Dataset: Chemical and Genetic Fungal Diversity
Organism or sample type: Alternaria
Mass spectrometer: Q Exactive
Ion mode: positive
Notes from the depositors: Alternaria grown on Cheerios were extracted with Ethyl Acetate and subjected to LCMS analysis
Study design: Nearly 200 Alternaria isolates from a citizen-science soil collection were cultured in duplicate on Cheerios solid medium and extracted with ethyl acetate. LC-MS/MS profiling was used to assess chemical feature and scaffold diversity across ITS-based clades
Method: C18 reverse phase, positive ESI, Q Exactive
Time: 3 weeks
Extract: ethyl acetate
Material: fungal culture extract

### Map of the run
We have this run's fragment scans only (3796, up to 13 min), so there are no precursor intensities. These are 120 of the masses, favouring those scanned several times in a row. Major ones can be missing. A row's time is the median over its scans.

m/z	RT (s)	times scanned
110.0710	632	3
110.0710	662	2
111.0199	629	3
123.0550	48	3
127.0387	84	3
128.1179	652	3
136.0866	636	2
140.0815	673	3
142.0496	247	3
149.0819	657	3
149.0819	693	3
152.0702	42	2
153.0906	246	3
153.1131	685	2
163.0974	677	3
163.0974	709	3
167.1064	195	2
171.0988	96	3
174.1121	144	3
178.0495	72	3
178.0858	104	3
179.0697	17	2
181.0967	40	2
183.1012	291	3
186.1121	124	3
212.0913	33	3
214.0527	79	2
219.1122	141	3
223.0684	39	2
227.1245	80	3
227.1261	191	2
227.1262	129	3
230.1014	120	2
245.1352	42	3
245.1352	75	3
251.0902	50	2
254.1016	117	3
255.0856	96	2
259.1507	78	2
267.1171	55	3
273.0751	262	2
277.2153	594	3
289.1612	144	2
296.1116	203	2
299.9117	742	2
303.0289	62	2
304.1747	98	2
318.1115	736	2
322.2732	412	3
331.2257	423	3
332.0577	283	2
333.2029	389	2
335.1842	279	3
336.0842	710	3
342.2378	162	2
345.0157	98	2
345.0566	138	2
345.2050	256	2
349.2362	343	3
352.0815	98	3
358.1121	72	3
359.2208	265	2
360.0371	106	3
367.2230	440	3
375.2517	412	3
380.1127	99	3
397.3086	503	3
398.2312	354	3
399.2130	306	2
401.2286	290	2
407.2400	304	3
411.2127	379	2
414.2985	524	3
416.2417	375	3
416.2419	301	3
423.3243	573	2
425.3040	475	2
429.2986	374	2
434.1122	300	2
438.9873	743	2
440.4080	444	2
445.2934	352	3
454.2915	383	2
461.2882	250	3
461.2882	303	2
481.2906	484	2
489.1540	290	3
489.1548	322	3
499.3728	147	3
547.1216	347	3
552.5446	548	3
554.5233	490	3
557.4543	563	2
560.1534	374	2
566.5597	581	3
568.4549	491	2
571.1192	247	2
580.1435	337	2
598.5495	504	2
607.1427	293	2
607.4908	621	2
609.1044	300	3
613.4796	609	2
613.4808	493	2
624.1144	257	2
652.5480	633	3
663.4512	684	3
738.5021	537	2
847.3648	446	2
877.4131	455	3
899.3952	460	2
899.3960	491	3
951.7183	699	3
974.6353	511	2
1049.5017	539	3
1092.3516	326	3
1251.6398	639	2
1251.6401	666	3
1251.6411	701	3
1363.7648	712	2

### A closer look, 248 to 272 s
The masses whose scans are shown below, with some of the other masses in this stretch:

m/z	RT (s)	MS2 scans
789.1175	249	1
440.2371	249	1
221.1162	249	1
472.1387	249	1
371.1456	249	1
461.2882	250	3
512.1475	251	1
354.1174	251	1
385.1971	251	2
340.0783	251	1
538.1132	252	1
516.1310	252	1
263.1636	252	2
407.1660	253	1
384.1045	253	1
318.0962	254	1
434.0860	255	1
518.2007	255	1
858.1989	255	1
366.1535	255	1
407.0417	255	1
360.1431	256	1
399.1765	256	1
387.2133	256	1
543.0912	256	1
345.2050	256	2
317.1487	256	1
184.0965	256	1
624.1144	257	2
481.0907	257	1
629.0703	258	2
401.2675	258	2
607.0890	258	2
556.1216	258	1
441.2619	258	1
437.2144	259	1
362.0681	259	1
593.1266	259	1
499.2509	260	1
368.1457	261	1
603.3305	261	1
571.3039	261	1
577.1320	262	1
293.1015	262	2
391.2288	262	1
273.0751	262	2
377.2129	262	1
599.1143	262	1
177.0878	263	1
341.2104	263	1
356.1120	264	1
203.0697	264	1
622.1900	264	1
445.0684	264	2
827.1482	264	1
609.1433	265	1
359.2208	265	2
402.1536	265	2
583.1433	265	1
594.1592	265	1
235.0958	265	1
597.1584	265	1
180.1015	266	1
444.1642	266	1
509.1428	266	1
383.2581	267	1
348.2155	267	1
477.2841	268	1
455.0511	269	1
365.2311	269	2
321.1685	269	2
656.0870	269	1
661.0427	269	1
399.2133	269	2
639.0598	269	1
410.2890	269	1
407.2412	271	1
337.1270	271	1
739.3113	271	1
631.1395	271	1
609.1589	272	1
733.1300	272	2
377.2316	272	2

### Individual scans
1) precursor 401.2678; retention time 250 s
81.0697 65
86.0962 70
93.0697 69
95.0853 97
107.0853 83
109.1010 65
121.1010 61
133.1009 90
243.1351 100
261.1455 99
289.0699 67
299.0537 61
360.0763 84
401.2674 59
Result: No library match. No formula scored well. Fragments with one fitting formula: 133.1009 C10H13+, 121.1010 C9H13+, 109.1010 C8H13+, 107.0853 C8H11+, 95.0853 C7H11+, 93.0697 C7H9+, 86.0962 C5H12N+, 81.0697 C6H9+. Commonly read as 86.0962 (leucine or isoleucine immonium), though other structures fit.

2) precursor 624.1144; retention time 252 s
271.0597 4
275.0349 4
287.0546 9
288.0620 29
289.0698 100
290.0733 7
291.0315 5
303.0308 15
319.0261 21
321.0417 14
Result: C30H26NO12S+; most likely C30H22O12S as [M+NH4]+. No structure assigned. Estimated probability 0.76.
Fragment ions:
m/z 287.0546 C15H11O6+
m/z 288.0620 C15H12O6+•
m/z 289.0698 C15H13O6+
m/z 291.0315 C14H11O5S+
m/z 303.0308 C15H11O5S+
m/z 319.0261 C15H11O6S+
m/z 321.0417 C15H13O6S+

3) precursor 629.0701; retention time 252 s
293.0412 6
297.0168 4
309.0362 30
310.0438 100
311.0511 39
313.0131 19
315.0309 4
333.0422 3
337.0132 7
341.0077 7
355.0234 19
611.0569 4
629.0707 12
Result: Comes out with scan 2, and together they fit one molecule, C30H22O12S, as [M+NH4]+ there and [M+Na]+ here. That would make the ion C30H22NaO12S+.

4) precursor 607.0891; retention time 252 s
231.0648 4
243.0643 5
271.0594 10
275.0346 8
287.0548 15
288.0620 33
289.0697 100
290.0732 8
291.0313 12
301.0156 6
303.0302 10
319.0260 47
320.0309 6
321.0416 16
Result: Appears at about the same time as scan 2, and together they fit one molecule, C30H22O12S, as [M+NH4]+ there and [M+H]+ here. So this ion is probably C30H23O12S+.
Fragment ions:
m/z 231.0648 C13H11O4+
m/z 243.0643 C14H11O4+
m/z 271.0594 C15H11O5+
m/z 287.0548 C15H11O6+
m/z 288.0620 C15H12O6+•
m/z 289.0697 C15H13O6+
m/z 291.0313 C14H11O5S+
m/z 301.0156 C15H9O5S+
m/z 303.0302 C15H11O5S+
m/z 319.0260 C15H11O6S+
m/z 321.0416 C15H13O6S+

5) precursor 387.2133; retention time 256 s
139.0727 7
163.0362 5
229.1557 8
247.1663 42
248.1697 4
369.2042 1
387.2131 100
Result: C21H32NaO5+; most likely C21H32O5 as [M+Na]+. No structure assigned. Estimated probability 0.95.
Chance of each structure for C21H32O5 [M+Na]+:
Talarolutin B, CC1CC(=O)C2=C(O1)OC1(C)CCC3C(C)(C)C(O)CC(O)C3(C)C1C2, p=21%
Tricycloalternarene 6a, CC(CCC(O)C(C)(C)O)C1=CCC2(C)OC3=C(CC12)C(=O)CCC3O, p=11%
Tricycloalternarene E, CC(CO)CCCC(C)C1=CCC2(C)OC3=C(CC12O)C(=O)C(O)CC3, p=11%
Tricycloalternarene 6b, CC(CCC(O)C(C)(C)O)C1=CCC2(C)OC3=C(CC12)C(=O)C(O)CC3, p=8%
not listed, p=49%
Fragment ions:
m/z 139.0727 C6H12NaO2+
m/z 163.0362 C7H8NaO3+
m/z 229.1557 C14H22NaO+
m/z 247.1663 C14H24NaO2+
m/z 387.2131 C21H32NaO5+ precursor

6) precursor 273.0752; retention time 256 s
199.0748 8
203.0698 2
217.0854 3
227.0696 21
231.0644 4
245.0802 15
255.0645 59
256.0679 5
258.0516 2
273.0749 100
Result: Ion formula C15H13O5+; adduct and structure open. Estimated probability 1.00.
Fragment ions:
m/z 199.0748 C13H11O2+
m/z 217.0854 C13H13O3+
m/z 227.0696 C14H11O3+
m/z 231.0644 C13H11O4+
m/z 245.0802 C14H13O4+
m/z 255.0645 C15H11O4+
m/z 273.0749 C15H13O5+ precursor

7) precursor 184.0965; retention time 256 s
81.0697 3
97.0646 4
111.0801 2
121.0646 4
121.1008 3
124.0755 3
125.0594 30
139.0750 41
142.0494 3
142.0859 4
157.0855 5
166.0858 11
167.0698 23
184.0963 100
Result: C9H14NO3+; most likely C9H13NO3 as [M+H]+. No structure assigned. Estimated probability 0.93.
Chance of each structure for C9H13NO3 [M+H]+:
3-Aipta, CC(=O)C1=C(O)C(C(C)C)NC1=O, p=15%
not listed, p=85%
Fragment ions:
m/z 81.0697 C6H9+
m/z 97.0646 C6H9O+
m/z 111.0801 C7H11O+
m/z 121.0646 C8H9O+
m/z 124.0755 C7H10NO+
m/z 125.0594 C7H9O2+
m/z 139.0750 C8H11O2+
m/z 142.0494 C6H8NO3+
m/z 142.0859 C7H12NO2+
m/z 157.0855 C8H13O3+
m/z 166.0858 C9H12NO2+
m/z 167.0698 C9H11O3+
m/z 184.0963 C9H14NO3+ precursor

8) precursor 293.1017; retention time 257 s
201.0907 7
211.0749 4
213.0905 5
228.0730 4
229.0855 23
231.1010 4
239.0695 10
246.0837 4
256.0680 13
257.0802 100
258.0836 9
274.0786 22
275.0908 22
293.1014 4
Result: [M+H]+ of C15H16O6. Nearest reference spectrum Altenuene, C1(O)CC2(C)OC(=O)c3c(O)cc(OC)cc3C2=CC1O; the fit is partial, so an isomer is as likely.
Fragment ions:
m/z 201.0907 C13H13O2+
m/z 211.0749 C14H11O2+
m/z 213.0905 C14H13O2+
m/z 229.0855 C14H13O3+
m/z 231.1010 C14H15O3+
m/z 239.0695 C15H11O3+
m/z 257.0802 C15H13O4+
m/z 275.0908 C15H15O5+
m/z 293.1014 C15H17O6+ precursor

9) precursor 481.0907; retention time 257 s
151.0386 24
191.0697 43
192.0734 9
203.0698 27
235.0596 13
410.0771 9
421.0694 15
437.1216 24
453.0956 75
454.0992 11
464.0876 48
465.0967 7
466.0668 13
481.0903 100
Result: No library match. Formula candidates: C28H17O8+ 0.89. Assuming C28H17O8+: peaks explained: 453.0956 C27H17O7+, 151.0386 C8H7O3+. Mass differences fit CO to 453.0956, C2H4O2 to 421.0694.

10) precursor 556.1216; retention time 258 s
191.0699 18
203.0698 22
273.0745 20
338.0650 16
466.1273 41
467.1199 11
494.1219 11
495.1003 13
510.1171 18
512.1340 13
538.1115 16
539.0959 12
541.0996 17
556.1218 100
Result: C30H22NO10+; most likely C30H21NO10 as [M+H]+. No structure assigned. Estimated probability 0.92.
Fragment ions:
m/z 191.0699 C11H11O3+
m/z 203.0698 C12H11O3+
m/z 273.0745 C15H13O5+
m/z 338.0650 C18H12NO6+
m/z 466.1273 C28H20NO6+
m/z 494.1219 C29H20NO7+
m/z 510.1171 C29H20NO8+
m/z 512.1340 C29H22NO8+
m/z 538.1115 C30H20NO9+
m/z 539.0959 C30H19O10+
m/z 541.0996 C29H19NO10+•
m/z 556.1218 C30H22NO10+ precursor

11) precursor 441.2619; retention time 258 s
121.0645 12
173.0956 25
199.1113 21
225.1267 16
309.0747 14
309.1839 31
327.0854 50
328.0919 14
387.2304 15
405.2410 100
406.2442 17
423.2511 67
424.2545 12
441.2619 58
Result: Ion formula C27H37O5+; adduct and structure open. Estimated probability 1.00.
Fragment ions:
m/z 121.0645 C8H9O+
m/z 173.0956 C12H13O+
m/z 199.1113 C14H15O+
m/z 225.1267 C16H17O+
m/z 309.1839 C21H25O2+
m/z 387.2304 C27H31O2+
m/z 405.2410 C27H33O3+
m/z 423.2511 C27H35O4+
m/z 441.2619 C27H37O5+ precursor

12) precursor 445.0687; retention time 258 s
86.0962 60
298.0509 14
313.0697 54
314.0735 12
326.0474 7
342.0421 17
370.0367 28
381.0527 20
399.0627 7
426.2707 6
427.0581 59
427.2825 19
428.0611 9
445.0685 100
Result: Best ion formula, uncertain: C20H17N2O8S+. A better scan would help confirm this. Estimated probability 0.80.
Fragment ions:
m/z 313.0697 C17H13O6+
m/z 326.0474 C17H12NO4S+
m/z 342.0421 C17H12NO5S+
m/z 370.0367 C18H12NO6S+
m/z 381.0527 C19H13N2O5S+
m/z 399.0627 C19H15N2O6S+
m/z 427.0581 C20H15N2O7S+
m/z 445.0685 C20H17N2O8S+ precursor

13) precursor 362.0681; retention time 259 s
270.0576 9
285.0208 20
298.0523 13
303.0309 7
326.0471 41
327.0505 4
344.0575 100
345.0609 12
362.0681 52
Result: C17H16NO6S+; most likely C17H15NO6S as [M+H]+. No structure assigned. Estimated probability 0.86.
Fragment ions:
m/z 270.0576 C15H12NO2S+
m/z 285.0208 C15H9O4S+
m/z 298.0523 C16H12NO3S+
m/z 303.0309 C15H11O5S+
m/z 326.0471 C17H12NO4S+
m/z 344.0575 C17H14NO5S+
m/z 362.0681 C17H16NO6S+ precursor

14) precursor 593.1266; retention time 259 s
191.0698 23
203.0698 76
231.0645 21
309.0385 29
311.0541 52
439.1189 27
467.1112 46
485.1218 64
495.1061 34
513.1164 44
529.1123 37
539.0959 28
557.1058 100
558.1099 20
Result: C30H25O13+; most likely C30H24O13 as [M+H]+. No structure assigned. Estimated probability 0.98.
Fragment ions:
m/z 191.0698 C11H11O3+
m/z 203.0698 C12H11O3+
m/z 231.0645 C13H11O4+
m/z 309.0385 C17H9O6+
m/z 311.0541 C17H11O6+
m/z 467.1112 C28H19O7+
m/z 485.1218 C28H21O8+
m/z 495.1061 C29H19O8+
m/z 513.1164 C29H21O9+
m/z 529.1123 C29H21O10+
m/z 539.0959 C30H19O10+
m/z 557.1058 C30H21O11+

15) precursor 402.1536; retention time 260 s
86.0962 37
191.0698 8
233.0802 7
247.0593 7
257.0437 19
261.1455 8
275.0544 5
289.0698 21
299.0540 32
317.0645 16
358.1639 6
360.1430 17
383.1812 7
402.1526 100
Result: Best ion formula, uncertain: C21H24NO7+. Estimated probability 0.59.
Fragment ions:
m/z 86.0962 C5H12N+
m/z 191.0698 C11H11O3+
m/z 233.0802 C13H13O4+
m/z 247.0593 C13H11O5+
m/z 257.0437 C14H9O5+
m/z 275.0544 C14H11O6+
m/z 289.0698 C15H13O6+
m/z 299.0540 C16H11O6+
m/z 317.0645 C16H13O7+
m/z 358.1639 C20H24NO5+
m/z 360.1430 C19H22NO6+
m/z 402.1526 C21H24NO7+ precursor

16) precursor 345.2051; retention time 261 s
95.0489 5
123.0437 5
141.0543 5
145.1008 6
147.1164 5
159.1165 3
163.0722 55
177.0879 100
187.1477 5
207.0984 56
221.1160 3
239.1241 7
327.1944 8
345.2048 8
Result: Ion formula C21H29O4+; adduct and structure open. A better scan would help confirm this. Much of the strong signal is not assigned to this ion.

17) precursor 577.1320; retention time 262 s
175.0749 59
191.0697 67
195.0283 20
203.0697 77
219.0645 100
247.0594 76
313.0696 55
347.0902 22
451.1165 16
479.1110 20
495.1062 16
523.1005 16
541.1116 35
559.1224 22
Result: C30H25O12+; most likely C30H24O12 as [M+H]+. No structure assigned. Estimated probability 0.94.
Fragment ions:
m/z 175.0749 C11H11O2+
m/z 191.0697 C11H11O3+
m/z 195.0283 C9H7O5+
m/z 203.0697 C12H11O3+
m/z 219.0645 C12H11O4+
m/z 247.0594 C13H11O5+
m/z 313.0696 C17H13O6+
m/z 347.0902 C21H15O5+
m/z 451.1165 C28H19O6+
m/z 479.1110 C29H19O7+
m/z 495.1062 C29H19O8+
m/z 523.1005 C30H19O9+
m/z 541.1116 C30H21O10+
m/z 559.1224 C30H23O11+

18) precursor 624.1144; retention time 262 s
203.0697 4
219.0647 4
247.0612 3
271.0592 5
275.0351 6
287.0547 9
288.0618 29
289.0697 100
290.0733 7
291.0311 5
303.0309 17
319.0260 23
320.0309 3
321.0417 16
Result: C30H26NO12S+; most likely C30H22O12S as [M+NH4]+. No structure assigned. Estimated probability 0.76.
Fragment ions:
m/z 203.0697 C12H11O3+
m/z 271.0592 C15H11O5+
m/z 287.0547 C15H11O6+
m/z 288.0618 C15H12O6+•
m/z 289.0697 C15H13O6+
m/z 291.0311 C14H11O5S+
m/z 303.0309 C15H11O5S+
m/z 319.0260 C15H11O6S+
m/z 321.0417 C15H13O6S+

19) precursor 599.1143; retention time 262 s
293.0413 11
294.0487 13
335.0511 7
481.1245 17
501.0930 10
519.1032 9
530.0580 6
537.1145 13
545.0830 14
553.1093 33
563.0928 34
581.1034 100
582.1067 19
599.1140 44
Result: Comes out with scan 17, and together they fit one molecule, C30H24O12, as [M+H]+ there and [M+Na]+ here. The ion is then C30H24NaO12+.
Fragment ions:
m/z 293.0413 C15H10NaO5+
m/z 294.0487 C15H11NaO5+•
m/z 335.0511 C17H12NaO6+
m/z 481.1245 C27H22NaO7+
m/z 519.1032 C29H20NaO8+
m/z 537.1145 C29H22NaO9+
m/z 553.1093 C29H22NaO10+
m/z 581.1034 C30H22NaO11+
m/z 599.1140 C30H24NaO12+ precursor

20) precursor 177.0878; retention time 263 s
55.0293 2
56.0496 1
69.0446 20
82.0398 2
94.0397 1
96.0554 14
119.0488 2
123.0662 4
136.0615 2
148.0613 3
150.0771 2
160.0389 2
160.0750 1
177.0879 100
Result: C7H9N6+; most likely C7H8N6 as [M+H]+. No structure assigned. Estimated probability 0.74.
Fragment ions:
m/z 55.0293 C2H3N2+
m/z 56.0496 C3H6N+
m/z 69.0446 C3H5N2+
m/z 82.0398 C3H4N3+
m/z 94.0397 C4H4N3+
m/z 96.0554 C4H6N3+
m/z 123.0662 C5H7N4+
m/z 136.0615 C5H6N5+
m/z 148.0613 C6H6N5+
m/z 150.0771 C6H8N5+
m/z 177.0879 C7H9N6+ precursor

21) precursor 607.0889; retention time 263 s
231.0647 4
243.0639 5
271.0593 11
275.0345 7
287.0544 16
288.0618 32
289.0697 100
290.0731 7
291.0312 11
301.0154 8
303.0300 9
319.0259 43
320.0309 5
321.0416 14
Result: Elutes with scan 2, and the two masses fit one molecule, C30H22O12S, as [M+NH4]+ there and [M+H]+ here. So this ion is probably C30H23O12S+.
Fragment ions:
m/z 231.0647 C13H11O4+
m/z 243.0639 C14H11O4+
m/z 271.0593 C15H11O5+
m/z 287.0544 C15H11O6+
m/z 288.0618 C15H12O6+•
m/z 289.0697 C15H13O6+
m/z 291.0312 C14H11O5S+
m/z 301.0154 C15H9O5S+
m/z 319.0259 C15H11O6S+
m/z 321.0416 C15H13O6S+

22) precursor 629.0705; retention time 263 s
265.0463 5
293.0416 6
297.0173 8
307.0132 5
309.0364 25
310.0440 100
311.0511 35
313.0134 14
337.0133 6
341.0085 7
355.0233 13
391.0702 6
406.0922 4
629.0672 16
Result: Appears at about the same time as scan 2, and the two masses fit one molecule, C30H22O12S, as [M+NH4]+ there and [M+Na]+ here. So this ion is probably C30H22NaO12S+.
Fragment ions:
m/z 265.0463 C14H10NaO4+
m/z 341.0085 C15H10NaO6S+
m/z 629.0672 C30H22NaO12S+ precursor

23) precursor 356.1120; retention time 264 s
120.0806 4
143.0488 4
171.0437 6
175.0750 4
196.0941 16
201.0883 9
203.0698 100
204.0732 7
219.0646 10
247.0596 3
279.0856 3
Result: Ion formula C19H18NO6+; adduct and structure open. Estimated probability 1.00.
Fragment ions:
m/z 120.0806 C8H10N+
m/z 143.0488 C10H7O+
m/z 171.0437 C11H7O2+
m/z 175.0750 C11H11O2+
m/z 203.0698 C12H11O3+
m/z 219.0646 C12H11O4+

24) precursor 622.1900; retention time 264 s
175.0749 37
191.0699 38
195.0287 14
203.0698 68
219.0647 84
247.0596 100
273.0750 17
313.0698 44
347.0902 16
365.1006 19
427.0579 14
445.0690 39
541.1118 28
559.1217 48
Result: Best ion formula, uncertain: C32H32NO12+. Estimated probability 0.57.
Fragment ions:
m/z 175.0749 C11H11O2+
m/z 191.0699 C11H11O3+
m/z 195.0287 C9H7O5+
m/z 203.0698 C12H11O3+
m/z 219.0647 C12H11O4+
m/z 247.0596 C13H11O5+
m/z 273.0750 C15H13O5+
m/z 313.0698 C17H13O6+
m/z 347.0902 C21H15O5+
m/z 365.1006 C21H17O6+
m/z 541.1118 C30H21O10+
m/z 559.1217 C30H23O11+

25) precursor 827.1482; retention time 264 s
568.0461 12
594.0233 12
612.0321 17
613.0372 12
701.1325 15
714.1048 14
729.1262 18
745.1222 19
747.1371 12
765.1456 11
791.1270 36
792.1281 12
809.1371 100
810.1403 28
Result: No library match. No formula scored well. Mass differences fit H2O to 809.1371, 2 H2O to 791.1270.

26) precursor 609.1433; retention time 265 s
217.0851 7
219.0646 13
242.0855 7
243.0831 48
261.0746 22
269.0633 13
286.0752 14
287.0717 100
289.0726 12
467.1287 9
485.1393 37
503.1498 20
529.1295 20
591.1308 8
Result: Best ion formula, uncertain: C25H30NaO16+. Estimated probability 0.63.
Fragment ions:
m/z 217.0851 C13H13O3+
m/z 219.0646 C12H11O4+
m/z 243.0831 C9H16NaO6+
m/z 261.0746 C14H13O5+
m/z 269.0633 C10H14NaO7+
m/z 467.1287 C23H24NaO9+
m/z 485.1393 C23H26NaO10+
m/z 503.1498 C23H28NaO11+
m/z 529.1295 C24H26NaO12+
m/z 591.1308 C25H28NaO15+

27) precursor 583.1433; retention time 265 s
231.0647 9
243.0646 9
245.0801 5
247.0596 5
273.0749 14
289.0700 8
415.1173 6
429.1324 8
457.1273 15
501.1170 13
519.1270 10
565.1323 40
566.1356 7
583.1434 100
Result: Ion formula C29H27O13+; adduct and structure open. Estimated probability 0.95.
Fragment ions:
m/z 231.0647 C13H11O4+
m/z 243.0646 C14H11O4+
m/z 245.0801 C14H13O4+
m/z 247.0596 C13H11O5+
m/z 273.0749 C15H13O5+
m/z 289.0700 C15H13O6+
m/z 415.1173 C25H19O6+
m/z 429.1324 C26H21O6+
m/z 457.1273 C27H21O7+
m/z 501.1170 C28H21O9+
m/z 519.1270 C28H23O10+
m/z 565.1323 C29H25O12+
m/z 583.1434 C29H27O13+ precursor

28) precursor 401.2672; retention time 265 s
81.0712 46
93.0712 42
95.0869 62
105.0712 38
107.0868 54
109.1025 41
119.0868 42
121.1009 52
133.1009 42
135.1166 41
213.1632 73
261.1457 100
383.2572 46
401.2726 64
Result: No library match. No formula scored well. Mass differences fit H2O to 383.2572. Fragments with one fitting formula: 135.1166 C10H15+, 133.1009 C10H13+, 121.1009 C9H13+.

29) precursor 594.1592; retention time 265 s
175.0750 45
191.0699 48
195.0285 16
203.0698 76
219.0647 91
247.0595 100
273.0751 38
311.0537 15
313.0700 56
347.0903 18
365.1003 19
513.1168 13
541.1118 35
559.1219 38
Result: Comes out with scan 17, and together they fit one molecule, C30H24O12, as [M+H]+ there and [M+NH4]+ here. So this ion is probably C30H28NO12+.
Fragment ions:
m/z 175.0750 C11H11O2+
m/z 191.0699 C11H11O3+
m/z 195.0285 C9H7O5+
m/z 203.0698 C12H11O3+
m/z 219.0647 C12H11O4+
m/z 247.0595 C13H11O5+
m/z 273.0751 C15H13O5+
m/z 311.0537 C17H11O6+
m/z 313.0700 C17H13O6+
m/z 347.0903 C21H15O5+
m/z 365.1003 C21H17O6+
m/z 513.1168 C29H21O9+
m/z 541.1118 C30H21O10+
m/z 559.1219 C30H23O11+

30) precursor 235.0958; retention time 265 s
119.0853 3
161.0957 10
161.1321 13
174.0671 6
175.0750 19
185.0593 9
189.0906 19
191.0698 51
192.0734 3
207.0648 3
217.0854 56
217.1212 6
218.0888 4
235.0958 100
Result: C13H15O4+; most likely C13H14O4 as [M+H]+. No structure assigned. Estimated probability 0.83.
Fragment ions:
m/z 119.0853 C9H11+
m/z 161.0957 C11H13O+
m/z 174.0671 C11H10O2+•
m/z 175.0750 C11H11O2+
m/z 185.0593 C12H9O2+
m/z 189.0906 C12H13O2+
m/z 191.0698 C11H11O3+
m/z 207.0648 C11H11O4+
m/z 217.0854 C13H13O3+
m/z 235.0958 C13H15O4+ precursor

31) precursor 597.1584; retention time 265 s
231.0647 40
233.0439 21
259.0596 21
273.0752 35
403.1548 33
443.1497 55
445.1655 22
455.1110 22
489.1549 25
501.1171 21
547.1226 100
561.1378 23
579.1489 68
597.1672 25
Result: C30H29O13+; most likely C30H28O13 as [M+H]+. No structure assigned. Estimated probability 0.92.
Fragment ions:
m/z 231.0647 C13H11O4+
m/z 233.0439 C12H9O5+
m/z 259.0596 C14H11O5+
m/z 273.0752 C15H13O5+
m/z 455.1110 C27H19O7+
m/z 489.1549 C28H25O8+
m/z 501.1171 C28H21O9+
m/z 547.1226 C29H23O11+
m/z 561.1378 C30H25O11+
m/z 579.1489 C30H27O12+

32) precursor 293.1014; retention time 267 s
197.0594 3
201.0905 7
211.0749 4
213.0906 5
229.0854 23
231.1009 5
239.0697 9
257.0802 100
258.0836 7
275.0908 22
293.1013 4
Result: Putatively Altenuene (C15H16O6, [M+H]+): C12(C)CC(O)C(O)C=C1c1cc(OC)cc(O)c1C(=O)O2.
Fragment ions:
m/z 197.0594 C13H9O2+
m/z 201.0905 C13H13O2+
m/z 211.0749 C14H11O2+
m/z 213.0906 C14H13O2+
m/z 229.0854 C14H13O3+
m/z 231.1009 C14H15O3+
m/z 239.0697 C15H11O3+
m/z 257.0802 C15H13O4+
m/z 275.0908 C15H15O5+
m/z 293.1013 C15H17O6+ precursor

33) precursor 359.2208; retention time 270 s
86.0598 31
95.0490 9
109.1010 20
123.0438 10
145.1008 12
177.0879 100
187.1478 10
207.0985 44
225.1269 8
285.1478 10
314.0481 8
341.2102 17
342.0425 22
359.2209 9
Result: C22H31O4+; most likely C22H30O4 as [M+H]+. No structure assigned. Much of the strong signal is not assigned to this ion.

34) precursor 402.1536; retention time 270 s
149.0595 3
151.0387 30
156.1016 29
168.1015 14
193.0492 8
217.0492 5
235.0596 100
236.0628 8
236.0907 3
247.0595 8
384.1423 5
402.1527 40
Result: Ion formula C21H24NO7+; adduct and structure open. Estimated probability 0.93.
Fragment ions:
m/z 151.0387 C8H7O3+
m/z 156.1016 C8H14NO2+
m/z 168.1015 C9H14NO2+
m/z 193.0492 C10H9O4+
m/z 217.0492 C12H9O4+
m/z 235.0596 C12H11O5+
m/z 247.0595 C13H11O5+
m/z 384.1423 C21H22NO6+
m/z 402.1527 C21H24NO7+ precursor

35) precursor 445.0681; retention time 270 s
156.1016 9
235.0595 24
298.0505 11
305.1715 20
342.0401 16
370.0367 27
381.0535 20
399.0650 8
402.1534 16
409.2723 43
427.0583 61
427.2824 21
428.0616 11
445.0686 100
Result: Best ion formula, uncertain: C20H17N2O8S+. Estimated probability 0.81.
Fragment ions:
m/z 235.0595 C12H11O5+
m/z 370.0367 C18H12NO6S+
m/z 381.0535 C19H13N2O5S+
m/z 427.0583 C20H15N2O7S+
m/z 445.0686 C20H17N2O8S+ precursor

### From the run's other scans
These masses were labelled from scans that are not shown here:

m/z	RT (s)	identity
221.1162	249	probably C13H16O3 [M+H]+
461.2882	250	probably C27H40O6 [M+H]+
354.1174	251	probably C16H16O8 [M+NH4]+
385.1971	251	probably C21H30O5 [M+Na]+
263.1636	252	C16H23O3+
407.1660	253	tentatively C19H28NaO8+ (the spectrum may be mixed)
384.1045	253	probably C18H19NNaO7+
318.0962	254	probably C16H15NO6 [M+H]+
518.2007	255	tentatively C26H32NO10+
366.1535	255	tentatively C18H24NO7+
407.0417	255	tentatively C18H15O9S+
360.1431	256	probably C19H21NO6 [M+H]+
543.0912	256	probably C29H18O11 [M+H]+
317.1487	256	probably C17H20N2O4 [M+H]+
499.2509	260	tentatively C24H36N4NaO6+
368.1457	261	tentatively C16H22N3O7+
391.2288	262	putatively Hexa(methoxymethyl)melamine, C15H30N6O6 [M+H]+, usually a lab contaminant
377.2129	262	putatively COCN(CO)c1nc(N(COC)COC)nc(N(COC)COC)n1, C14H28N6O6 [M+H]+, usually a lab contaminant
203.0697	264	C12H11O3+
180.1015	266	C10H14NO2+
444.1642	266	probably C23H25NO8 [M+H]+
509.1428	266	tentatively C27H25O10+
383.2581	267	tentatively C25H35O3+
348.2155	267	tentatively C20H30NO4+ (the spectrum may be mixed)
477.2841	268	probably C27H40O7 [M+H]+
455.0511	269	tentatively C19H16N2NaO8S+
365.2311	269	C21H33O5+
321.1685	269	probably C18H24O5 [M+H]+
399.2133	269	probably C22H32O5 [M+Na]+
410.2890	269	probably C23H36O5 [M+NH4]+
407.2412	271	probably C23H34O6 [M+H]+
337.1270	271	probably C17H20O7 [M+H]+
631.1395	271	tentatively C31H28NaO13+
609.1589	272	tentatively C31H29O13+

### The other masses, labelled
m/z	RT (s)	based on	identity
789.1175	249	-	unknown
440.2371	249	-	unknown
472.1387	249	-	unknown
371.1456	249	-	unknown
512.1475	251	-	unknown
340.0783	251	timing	probably [M+Na]+ of the molecule that gives 318.0962 (C16H15NO6)
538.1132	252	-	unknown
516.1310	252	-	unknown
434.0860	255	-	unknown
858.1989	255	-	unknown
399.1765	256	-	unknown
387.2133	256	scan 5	probably C21H32O5 [M+Na]+
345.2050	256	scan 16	probably C21H29O4+ (the spectrum may be mixed)
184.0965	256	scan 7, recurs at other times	probably C9H13NO3 [M+H]+ (perhaps background, or a peak's tail)
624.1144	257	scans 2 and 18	probably C30H22O12S [M+NH4]+
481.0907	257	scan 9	unknown
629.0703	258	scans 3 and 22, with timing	probably [M+Na]+ of the molecule that gives 624.1144 (C30H22O12S)
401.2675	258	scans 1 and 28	unknown
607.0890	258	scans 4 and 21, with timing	probably [M+H]+ of the molecule that gives 624.1144 (C30H22O12S)
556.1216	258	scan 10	probably C30H21NO10 [M+H]+
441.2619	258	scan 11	C27H37O5+
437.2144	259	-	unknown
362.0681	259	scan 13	probably C17H15NO6S [M+H]+
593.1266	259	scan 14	probably C30H24O13 [M+H]+
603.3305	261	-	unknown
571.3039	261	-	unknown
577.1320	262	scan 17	probably C30H24O12 [M+H]+
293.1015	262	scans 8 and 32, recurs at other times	putatively Altenuene, C15H16O6 [M+H]+ (perhaps background, or a peak's tail)
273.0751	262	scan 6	C15H13O5+
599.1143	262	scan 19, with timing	probably [M+Na]+ of the molecule that gives 577.1320 (C30H24O12)
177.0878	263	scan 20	probably C7H8N6 [M+H]+
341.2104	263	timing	probably [M+H-H2O]+ of the molecule that gives 359.2208 (C22H30O4)
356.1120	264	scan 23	C19H18NO6+
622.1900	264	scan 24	tentatively C32H32NO12+
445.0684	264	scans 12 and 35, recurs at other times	tentatively C20H17N2O8S+ (perhaps background, or a peak's tail)
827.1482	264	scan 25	unknown
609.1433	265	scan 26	tentatively C25H30NaO16+
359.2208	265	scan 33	probably C22H30O4 [M+H]+ (the spectrum may be mixed)
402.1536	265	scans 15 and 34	tentatively C21H24NO7+
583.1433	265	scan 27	C29H27O13+
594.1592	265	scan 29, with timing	probably [M+NH4]+ of the molecule that gives 577.1320 (C30H24O12)
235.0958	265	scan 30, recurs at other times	probably C13H14O4 [M+H]+ (perhaps background, or a peak's tail)
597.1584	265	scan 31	probably C30H28O13 [M+H]+
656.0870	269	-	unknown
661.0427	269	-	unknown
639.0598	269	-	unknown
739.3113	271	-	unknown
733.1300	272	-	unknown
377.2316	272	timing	probably [M+H]+ of the molecule that gives 399.2133 (C22H32O5)

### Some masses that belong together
- At 254 s, 2 masses probably come from one molecule, C16H15NO6: 318.0962 [M+H]+ and 340.0783 [M+Na]+.
- At 257 s, 3 masses probably come from one molecule, C30H22O12S: 624.1144 [M+NH4]+, 607.0890 [M+H]+ and 629.0703 [M+Na]+.
- At 262 s, 3 masses probably come from one molecule, C30H24O12: 577.1320 [M+H]+, 599.1143 [M+Na]+ and 594.1592 [M+NH4]+.
- At 265 s, 2 masses probably come from one molecule, C22H30O4: 359.2208 [M+H]+ and 341.2104 [M+H-H2O]+.
- At 269 s, 2 masses probably come from one molecule, C22H32O5: 399.2133 [M+Na]+ and 377.2316 [M+H]+.